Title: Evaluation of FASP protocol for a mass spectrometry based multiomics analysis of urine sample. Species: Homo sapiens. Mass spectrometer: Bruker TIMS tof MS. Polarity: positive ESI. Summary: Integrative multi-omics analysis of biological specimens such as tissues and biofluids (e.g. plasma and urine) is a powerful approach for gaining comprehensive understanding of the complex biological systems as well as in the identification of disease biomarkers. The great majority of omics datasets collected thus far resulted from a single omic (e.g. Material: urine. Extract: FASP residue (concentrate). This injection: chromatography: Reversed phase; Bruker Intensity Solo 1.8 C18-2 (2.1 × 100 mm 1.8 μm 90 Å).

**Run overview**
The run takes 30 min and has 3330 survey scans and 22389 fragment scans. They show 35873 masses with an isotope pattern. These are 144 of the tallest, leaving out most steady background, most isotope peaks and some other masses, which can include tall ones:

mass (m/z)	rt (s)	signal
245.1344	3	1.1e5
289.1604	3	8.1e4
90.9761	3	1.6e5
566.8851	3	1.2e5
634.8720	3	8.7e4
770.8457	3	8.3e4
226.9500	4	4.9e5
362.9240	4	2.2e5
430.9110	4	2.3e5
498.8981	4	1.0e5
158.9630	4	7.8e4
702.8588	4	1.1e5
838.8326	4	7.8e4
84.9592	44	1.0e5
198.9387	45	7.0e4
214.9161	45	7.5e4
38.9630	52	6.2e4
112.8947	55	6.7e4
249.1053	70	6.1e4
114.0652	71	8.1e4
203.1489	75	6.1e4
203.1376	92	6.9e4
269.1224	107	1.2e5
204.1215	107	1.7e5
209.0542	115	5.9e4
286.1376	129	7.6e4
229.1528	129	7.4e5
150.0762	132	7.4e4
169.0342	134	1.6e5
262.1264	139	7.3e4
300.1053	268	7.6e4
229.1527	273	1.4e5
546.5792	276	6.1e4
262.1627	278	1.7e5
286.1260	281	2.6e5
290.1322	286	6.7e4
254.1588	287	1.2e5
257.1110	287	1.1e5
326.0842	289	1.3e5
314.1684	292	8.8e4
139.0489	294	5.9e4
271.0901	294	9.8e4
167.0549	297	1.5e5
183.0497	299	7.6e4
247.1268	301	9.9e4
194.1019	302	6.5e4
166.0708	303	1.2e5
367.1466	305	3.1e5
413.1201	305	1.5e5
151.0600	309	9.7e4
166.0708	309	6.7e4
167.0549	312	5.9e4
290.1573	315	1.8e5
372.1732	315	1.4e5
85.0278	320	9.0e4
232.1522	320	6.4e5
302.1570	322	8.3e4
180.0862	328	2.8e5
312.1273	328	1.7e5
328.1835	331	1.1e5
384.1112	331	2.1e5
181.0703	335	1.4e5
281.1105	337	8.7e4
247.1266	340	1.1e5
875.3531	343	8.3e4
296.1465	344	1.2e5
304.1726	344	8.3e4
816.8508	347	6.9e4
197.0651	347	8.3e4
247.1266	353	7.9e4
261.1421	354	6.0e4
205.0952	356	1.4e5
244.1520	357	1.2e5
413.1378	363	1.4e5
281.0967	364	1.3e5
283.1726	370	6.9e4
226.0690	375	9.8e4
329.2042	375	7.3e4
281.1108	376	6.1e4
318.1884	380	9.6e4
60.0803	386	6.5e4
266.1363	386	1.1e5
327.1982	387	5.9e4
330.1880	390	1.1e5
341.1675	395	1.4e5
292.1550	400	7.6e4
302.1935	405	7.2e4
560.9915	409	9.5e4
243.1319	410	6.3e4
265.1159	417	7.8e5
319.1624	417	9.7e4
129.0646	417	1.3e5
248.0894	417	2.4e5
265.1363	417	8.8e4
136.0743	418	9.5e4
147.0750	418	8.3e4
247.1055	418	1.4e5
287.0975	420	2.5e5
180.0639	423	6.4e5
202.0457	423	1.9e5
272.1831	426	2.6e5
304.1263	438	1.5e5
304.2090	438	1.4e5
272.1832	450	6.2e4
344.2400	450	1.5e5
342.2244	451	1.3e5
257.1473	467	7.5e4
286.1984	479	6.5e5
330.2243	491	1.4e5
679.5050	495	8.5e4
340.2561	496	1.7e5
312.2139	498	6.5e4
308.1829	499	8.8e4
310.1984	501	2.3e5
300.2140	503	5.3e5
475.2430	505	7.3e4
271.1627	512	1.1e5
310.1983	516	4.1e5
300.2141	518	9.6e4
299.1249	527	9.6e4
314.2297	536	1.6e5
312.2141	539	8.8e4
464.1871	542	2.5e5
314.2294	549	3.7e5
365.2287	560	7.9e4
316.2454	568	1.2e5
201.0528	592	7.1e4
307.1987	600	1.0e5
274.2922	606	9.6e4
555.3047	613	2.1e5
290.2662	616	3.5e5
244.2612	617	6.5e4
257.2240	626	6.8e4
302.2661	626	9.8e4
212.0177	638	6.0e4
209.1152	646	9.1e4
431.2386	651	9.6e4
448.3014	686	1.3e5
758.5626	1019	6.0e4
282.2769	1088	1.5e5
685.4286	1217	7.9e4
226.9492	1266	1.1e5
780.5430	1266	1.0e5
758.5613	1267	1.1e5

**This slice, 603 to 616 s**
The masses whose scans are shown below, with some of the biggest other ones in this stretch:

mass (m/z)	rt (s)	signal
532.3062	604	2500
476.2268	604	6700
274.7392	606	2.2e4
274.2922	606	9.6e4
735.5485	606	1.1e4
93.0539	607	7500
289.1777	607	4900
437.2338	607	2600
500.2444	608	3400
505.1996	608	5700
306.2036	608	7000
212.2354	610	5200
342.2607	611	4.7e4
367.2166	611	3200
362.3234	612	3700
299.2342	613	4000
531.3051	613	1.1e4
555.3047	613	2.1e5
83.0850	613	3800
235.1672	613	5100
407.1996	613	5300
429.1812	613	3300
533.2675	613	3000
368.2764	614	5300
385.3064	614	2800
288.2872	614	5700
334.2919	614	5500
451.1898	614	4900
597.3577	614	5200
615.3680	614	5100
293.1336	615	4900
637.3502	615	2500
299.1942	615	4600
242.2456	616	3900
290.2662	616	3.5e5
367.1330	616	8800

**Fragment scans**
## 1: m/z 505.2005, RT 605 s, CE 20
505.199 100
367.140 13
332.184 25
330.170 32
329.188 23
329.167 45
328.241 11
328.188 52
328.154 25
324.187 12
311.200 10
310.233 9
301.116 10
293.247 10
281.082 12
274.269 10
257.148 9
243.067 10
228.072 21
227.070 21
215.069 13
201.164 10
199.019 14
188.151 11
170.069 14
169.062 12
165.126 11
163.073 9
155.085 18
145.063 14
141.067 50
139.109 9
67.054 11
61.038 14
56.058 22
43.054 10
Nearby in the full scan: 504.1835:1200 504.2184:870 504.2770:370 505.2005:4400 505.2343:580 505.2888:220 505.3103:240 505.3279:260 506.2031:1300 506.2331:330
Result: Best ion formula, uncertain: C24H34NaO10+. This ion alone may not settle the call.

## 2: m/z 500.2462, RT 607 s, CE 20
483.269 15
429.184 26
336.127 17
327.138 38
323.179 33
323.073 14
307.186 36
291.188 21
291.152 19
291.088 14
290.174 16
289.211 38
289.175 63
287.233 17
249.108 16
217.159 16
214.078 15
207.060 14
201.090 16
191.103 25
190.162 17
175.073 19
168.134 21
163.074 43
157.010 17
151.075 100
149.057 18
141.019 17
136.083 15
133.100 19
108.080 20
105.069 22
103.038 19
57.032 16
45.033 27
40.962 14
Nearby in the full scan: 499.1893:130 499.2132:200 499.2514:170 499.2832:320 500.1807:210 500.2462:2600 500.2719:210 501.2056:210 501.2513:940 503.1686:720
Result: Best ion formula, uncertain: C24H38NO10+. A better scan would help confirm this.

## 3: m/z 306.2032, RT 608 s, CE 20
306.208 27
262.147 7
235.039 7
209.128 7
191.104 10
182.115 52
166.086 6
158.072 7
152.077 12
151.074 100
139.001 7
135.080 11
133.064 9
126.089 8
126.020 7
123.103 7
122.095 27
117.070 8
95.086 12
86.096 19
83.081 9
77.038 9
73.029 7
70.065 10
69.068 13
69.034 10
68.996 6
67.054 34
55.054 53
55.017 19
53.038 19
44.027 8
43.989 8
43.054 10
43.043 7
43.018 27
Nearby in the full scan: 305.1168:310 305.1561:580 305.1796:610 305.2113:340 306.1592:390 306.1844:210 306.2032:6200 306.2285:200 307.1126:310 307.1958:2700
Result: Best ion formula, uncertain: C18H28NO3+. Confidence 0.79.
Peak formulas, by exact mass:
- 306.208: C18H28NO3+ (precursor)
- 166.086: C9H12NO2+ (C9H16O lost)
- 151.074: C9H11O2+ (C9H17NO lost)
- 135.080: C9H11O+ (C9H17NO2 lost)
- 133.064: C9H9O+ (C9H19NO2 lost)
- 122.095: C8H12N+ (C10H16O3 lost)
- 117.070: C9H9+ (C9H19NO3 lost)
- 95.086: C7H11+
- 86.096: C5H12N+
- 77.038: C6H5+
- 73.029: C3H5O2+
- 70.065: C4H8N+
- 69.068: C5H9+
- 69.034: C4H5O+
- 68.996: C3HO2+
- 67.054: C5H7+
- 55.054: C4H7+
- 55.017: C3H3O+
- 53.038: C4H5+
- 43.054: C3H7+
- 43.018: C2H3O+

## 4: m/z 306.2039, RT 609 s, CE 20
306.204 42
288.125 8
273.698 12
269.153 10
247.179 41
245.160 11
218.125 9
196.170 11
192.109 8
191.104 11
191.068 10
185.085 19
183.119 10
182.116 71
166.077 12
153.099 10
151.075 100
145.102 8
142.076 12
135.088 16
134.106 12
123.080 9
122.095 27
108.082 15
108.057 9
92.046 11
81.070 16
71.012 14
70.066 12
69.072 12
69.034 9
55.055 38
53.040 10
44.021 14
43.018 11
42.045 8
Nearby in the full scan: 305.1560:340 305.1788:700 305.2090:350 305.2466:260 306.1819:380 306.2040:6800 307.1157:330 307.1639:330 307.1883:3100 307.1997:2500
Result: Best ion formula, uncertain: C18H28NO3+. Confidence 0.59.
Peak formulas, by exact mass:
- 306.204: C18H28NO3+ (precursor)
- 191.104: C12H15O2+ (C6H13NO lost)
- 191.068: C11H11O3+ (C7H17N lost)
- 182.116: C10H16NO2+ (C8H12O lost)
- 166.077: C13H10+•
- 151.075: C9H11O2+ (C9H17NO lost)
- 142.076: C11H10+•
- 123.080: C8H11O+ (C10H17NO2 lost)
- 122.095: C8H12N+ (C10H16O3 lost)
- 81.070: C6H9+
- 71.012: C3H3O2+
- 43.018: C2H3O+

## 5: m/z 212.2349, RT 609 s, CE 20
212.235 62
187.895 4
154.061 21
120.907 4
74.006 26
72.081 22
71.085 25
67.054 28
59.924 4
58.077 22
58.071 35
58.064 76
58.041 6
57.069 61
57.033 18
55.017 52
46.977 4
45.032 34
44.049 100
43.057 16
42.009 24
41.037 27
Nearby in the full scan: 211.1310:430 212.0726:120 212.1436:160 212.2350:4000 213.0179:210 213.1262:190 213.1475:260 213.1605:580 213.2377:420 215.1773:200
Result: Ion formula C14H30N+; adduct and structure open. A better scan would help confirm this.

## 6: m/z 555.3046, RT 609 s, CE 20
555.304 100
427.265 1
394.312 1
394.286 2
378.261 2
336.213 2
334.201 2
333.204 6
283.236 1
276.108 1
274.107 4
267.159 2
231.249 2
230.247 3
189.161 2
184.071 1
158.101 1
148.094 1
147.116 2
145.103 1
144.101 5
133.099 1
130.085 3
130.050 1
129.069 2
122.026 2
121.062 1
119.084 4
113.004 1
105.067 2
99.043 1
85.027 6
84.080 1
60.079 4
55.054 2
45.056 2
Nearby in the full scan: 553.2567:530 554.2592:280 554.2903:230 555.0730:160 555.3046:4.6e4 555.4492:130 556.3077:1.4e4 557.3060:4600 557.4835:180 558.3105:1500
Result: Small ions: 147.116 C11H15+, 144.101 C7H14NO2+, 129.069 C10H9+, 119.084 C9H11+, 99.043 C5H7O2+, 85.027 C4H5O2+, 84.080 C5H10N+. Commonly read as 85.027 (the acylcarnitine marker), 84.080 (lysine or pipecolate immonium), though other structures fit. Tentative formulas, best first: C28H47N2O7S+ 0.49.

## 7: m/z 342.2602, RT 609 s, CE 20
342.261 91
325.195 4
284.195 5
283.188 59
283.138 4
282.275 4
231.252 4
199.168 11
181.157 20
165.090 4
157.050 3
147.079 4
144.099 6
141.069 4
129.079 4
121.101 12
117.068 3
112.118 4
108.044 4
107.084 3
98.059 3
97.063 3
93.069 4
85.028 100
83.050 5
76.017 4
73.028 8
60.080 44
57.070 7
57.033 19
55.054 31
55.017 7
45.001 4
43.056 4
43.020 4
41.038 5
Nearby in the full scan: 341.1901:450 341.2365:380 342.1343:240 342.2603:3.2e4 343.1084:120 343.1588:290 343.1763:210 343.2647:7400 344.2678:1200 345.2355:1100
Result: Lipid: CAR 12:1 (C19H35NO4, [M+H]+).
Peak formulas, by exact mass:
- 342.261: C19H36NO4+ (precursor)
- 283.188: C16H27O4+ (C3H9N lost)
- 199.168: C12H23O2+ (C7H13NO2 lost)
- 181.157: C12H21O+ (C7H15NO3 lost)
- 147.079: C10H11O+
- 121.101: C9H13+
- 93.069: C7H9+
- 85.028: C4H5O2+
- 73.028: C3H5O2+
- 60.080: C3H10N+
- 57.070: C4H9+
- 57.033: C3H5O+
- 55.054: C4H7+
- 55.017: C3H3O+
- 41.038: C3H5+

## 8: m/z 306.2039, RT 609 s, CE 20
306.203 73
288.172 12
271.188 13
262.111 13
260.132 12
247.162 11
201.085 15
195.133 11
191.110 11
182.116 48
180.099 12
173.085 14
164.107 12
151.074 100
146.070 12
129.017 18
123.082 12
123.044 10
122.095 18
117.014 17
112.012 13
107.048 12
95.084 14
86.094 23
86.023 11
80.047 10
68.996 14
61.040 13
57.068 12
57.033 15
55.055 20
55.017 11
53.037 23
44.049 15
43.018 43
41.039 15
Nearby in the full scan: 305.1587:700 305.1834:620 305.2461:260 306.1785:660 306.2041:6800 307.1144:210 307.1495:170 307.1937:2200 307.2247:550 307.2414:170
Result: Best ion formula, uncertain: C18H28NO3+. Confidence 0.66.
Peak formulas, by exact mass:
- 306.203: C18H28NO3+ (precursor)
- 182.116: C10H16NO2+ (C8H12O lost)
- 151.074: C9H11O2+ (C9H17NO lost)
- 123.044: C7H7O2+ (C11H21NO lost)
- 122.095: C8H12N+ (C10H16O3 lost)
- 107.048: C7H7O+ (C11H21NO2 lost)
- 95.084: C7H11+
- 86.023: C3H4NO2+
- 68.996: C3HO2+
- 57.033: C3H5O+
- 55.017: C3H3O+
- 53.037: C4H5+
- 44.049: C2H6N+
- 43.018: C2H3O+
- 41.039: C3H5+

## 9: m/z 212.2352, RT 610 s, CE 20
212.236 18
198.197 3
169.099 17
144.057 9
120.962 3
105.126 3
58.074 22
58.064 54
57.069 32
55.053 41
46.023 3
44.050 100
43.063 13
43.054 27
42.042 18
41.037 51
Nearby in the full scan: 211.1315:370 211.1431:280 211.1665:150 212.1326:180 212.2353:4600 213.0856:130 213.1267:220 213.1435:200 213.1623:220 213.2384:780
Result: Ion formula C14H30N+; adduct and structure open. A better scan would help confirm this. Confidence 0.95.
Peak formulas, by exact mass:
- 212.236: C14H30N+ (precursor)
- 58.064: C3H8N+ (C11H22 lost)
- 57.069: C4H9+ (C10H21N lost)
- 55.053: C4H7+ (C10H23N lost)
- 44.050: C2H6N+ (C12H24 lost)
- 43.054: C3H7+ (C11H23N lost)
- 41.037: C3H5+ (C11H25N lost)

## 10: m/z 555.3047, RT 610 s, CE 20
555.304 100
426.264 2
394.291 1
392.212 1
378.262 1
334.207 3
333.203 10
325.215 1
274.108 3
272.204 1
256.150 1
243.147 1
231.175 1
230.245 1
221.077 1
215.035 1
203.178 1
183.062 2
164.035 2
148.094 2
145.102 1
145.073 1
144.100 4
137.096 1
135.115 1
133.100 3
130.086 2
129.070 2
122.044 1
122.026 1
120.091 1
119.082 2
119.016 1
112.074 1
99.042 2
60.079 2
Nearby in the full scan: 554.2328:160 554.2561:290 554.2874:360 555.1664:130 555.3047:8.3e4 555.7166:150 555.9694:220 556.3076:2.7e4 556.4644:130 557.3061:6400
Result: Precursor loses C5H7NO3 to 426.264. Small ions: 144.100 C7H14NO2+, 137.096 C9H13O+, 135.115 C10H15+, 133.100 C10H13+, 130.086 C6H12NO2+.

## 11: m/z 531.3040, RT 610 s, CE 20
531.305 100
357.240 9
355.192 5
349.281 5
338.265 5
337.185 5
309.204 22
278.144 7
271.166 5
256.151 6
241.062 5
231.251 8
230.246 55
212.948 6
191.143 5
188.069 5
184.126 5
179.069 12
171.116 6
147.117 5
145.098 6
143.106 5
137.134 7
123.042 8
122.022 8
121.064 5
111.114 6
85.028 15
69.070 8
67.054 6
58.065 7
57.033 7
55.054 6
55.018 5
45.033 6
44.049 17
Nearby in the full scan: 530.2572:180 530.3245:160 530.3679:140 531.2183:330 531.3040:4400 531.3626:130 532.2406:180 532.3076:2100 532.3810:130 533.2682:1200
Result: Small ions: 171.116 C13H15+, 143.106 C8H15O2+, 121.064 C8H9O+, 85.028 C4H5O2+, 67.054 C5H7+, 58.065 C3H8N+, 57.033 C3H5O+, 55.054 C4H7+, 55.018 C3H3O+, 45.033 C2H5O+, 44.049 C2H6N+.

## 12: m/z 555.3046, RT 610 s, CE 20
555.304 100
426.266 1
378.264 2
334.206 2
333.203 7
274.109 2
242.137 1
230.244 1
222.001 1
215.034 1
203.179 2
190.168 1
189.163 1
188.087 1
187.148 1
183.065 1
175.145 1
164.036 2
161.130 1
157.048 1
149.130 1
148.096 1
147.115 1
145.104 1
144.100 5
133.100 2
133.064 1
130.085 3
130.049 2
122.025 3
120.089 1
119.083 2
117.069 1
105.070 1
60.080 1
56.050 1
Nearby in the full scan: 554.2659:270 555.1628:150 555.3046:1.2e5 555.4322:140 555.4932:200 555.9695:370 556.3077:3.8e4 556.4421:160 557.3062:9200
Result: Small ions: 148.096 C6H14NO3+, 133.100 C10H13+, 130.049 C5H8NO3+, 117.069 C9H9+.

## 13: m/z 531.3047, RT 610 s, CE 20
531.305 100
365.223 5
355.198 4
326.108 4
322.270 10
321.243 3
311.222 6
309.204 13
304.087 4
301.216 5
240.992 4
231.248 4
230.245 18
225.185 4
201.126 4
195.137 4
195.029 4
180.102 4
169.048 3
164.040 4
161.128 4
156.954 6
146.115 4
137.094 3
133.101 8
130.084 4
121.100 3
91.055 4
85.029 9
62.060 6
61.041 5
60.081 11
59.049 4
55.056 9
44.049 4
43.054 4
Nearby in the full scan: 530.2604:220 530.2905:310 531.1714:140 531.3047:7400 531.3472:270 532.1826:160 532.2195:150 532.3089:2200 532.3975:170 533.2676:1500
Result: Small ions: 169.048 C8H9O4+, 121.100 C9H13+, 60.081 C3H10N+, 59.049 C3H7O+, 44.049 C2H6N+, 43.054 C3H7+.

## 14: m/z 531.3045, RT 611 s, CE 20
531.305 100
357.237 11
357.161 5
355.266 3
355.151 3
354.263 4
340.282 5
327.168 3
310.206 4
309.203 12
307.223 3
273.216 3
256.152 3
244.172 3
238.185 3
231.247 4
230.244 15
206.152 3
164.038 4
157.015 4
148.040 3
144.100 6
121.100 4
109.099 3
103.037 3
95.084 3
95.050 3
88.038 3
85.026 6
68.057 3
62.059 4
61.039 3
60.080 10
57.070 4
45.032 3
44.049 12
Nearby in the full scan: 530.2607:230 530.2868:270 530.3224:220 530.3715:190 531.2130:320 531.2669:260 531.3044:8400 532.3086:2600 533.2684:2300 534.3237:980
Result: Small ions: 121.100 C9H13+, 95.084 C7H11+, 62.059 C2H8NO+, 60.080 C3H10N+, 57.070 C4H9+, 44.049 C2H6N+.

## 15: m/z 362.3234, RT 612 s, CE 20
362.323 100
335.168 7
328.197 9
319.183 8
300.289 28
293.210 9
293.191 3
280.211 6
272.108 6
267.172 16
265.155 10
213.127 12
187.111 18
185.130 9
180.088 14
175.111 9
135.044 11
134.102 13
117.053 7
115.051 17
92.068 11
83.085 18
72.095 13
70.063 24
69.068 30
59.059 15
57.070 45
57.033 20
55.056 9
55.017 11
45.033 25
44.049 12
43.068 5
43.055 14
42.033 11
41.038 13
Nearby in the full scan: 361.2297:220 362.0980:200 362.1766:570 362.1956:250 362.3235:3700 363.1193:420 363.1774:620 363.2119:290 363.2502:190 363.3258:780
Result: Best ion formula, uncertain: C20H44NO4+.

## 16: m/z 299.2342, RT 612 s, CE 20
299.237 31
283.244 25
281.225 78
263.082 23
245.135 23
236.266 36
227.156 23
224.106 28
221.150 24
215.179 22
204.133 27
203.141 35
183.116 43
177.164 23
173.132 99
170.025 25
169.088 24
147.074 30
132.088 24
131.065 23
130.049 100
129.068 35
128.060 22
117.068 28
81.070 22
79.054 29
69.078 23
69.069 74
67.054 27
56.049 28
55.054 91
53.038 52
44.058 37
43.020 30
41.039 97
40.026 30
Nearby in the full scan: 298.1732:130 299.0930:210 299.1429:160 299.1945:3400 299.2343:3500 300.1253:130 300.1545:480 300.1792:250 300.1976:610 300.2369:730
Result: Best ion formula, uncertain: C21H31O+. The spectrum may be mixed.

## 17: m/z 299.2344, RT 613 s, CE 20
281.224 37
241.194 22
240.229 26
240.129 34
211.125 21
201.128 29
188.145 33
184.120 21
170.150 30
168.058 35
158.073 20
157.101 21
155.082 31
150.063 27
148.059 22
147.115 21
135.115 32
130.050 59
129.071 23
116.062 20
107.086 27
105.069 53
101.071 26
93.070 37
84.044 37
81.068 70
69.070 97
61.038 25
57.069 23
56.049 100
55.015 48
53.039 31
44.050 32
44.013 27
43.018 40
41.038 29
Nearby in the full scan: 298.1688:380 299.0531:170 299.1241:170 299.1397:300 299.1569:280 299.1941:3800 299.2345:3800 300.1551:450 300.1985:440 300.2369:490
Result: Best ion formula, uncertain: C21H31O+. This spectrum alone may not be enough to confirm it. Much of the strong signal is not assigned to this ion. The spectrum may be mixed.

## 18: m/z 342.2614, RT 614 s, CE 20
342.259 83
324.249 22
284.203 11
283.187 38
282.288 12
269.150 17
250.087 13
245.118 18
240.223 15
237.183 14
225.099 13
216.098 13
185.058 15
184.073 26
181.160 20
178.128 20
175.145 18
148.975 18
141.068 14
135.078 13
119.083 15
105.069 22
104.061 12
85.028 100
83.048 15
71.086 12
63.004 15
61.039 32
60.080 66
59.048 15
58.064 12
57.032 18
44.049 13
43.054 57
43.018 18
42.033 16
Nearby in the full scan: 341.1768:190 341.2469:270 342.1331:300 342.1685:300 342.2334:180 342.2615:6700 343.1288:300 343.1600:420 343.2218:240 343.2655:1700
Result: CAR 12:1, C19H35NO4, [M+H]+; acylcarnitine by its class-specific fragments.
Peak formulas, by exact mass:
- 342.259: C19H36NO4+ (precursor)
- 237.183: C15H25O2+ (C4H11NO2 lost)
- 105.069: C8H9+
- 104.061: C8H8+•
- 85.028: C4H5O2+
- 83.048: C5H7O+
- 60.080: C3H10N+
- 59.048: C3H7O+
- 57.032: C3H5O+
- 44.049: C2H6N+
- 43.054: C3H7+
- 43.018: C2H3O+
- 42.033: C2H4N+

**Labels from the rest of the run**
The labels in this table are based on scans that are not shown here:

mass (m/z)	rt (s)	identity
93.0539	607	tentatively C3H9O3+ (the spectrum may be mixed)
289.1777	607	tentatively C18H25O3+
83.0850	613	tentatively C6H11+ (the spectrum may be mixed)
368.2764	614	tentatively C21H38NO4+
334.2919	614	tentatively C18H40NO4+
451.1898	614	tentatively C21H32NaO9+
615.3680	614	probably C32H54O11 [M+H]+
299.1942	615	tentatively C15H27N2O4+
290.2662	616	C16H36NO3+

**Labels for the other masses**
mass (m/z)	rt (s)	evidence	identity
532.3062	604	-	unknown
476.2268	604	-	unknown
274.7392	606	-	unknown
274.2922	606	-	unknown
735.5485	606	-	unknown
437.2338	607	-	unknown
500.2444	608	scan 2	tentatively C24H38NO10+
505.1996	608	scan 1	tentatively C24H34NaO10+
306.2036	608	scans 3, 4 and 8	tentatively C18H28NO3+
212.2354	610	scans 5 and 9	probably C14H30N+
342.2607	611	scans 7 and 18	CAR 12:1, C19H35NO4 [M+H]+
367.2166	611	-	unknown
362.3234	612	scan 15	tentatively C20H44NO4+
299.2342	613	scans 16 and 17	tentatively C21H31O+ (the spectrum may be mixed)
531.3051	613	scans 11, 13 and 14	unknown
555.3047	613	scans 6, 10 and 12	unknown
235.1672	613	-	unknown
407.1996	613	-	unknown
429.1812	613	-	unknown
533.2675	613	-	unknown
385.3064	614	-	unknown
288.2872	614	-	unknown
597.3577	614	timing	probably [M+H-H2O]+ of the molecule that gives 615.3680 (C32H54O11)
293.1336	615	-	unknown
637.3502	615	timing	probably [M+Na]+ of the molecule that gives 615.3680 (C32H54O11)
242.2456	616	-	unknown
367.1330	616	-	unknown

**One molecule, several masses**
- At 614 s, 3 masses probably come from one molecule, C32H54O11: 615.3680 [M+H]+, 637.3502 [M+Na]+ and 597.3577 [M+H-H2O]+.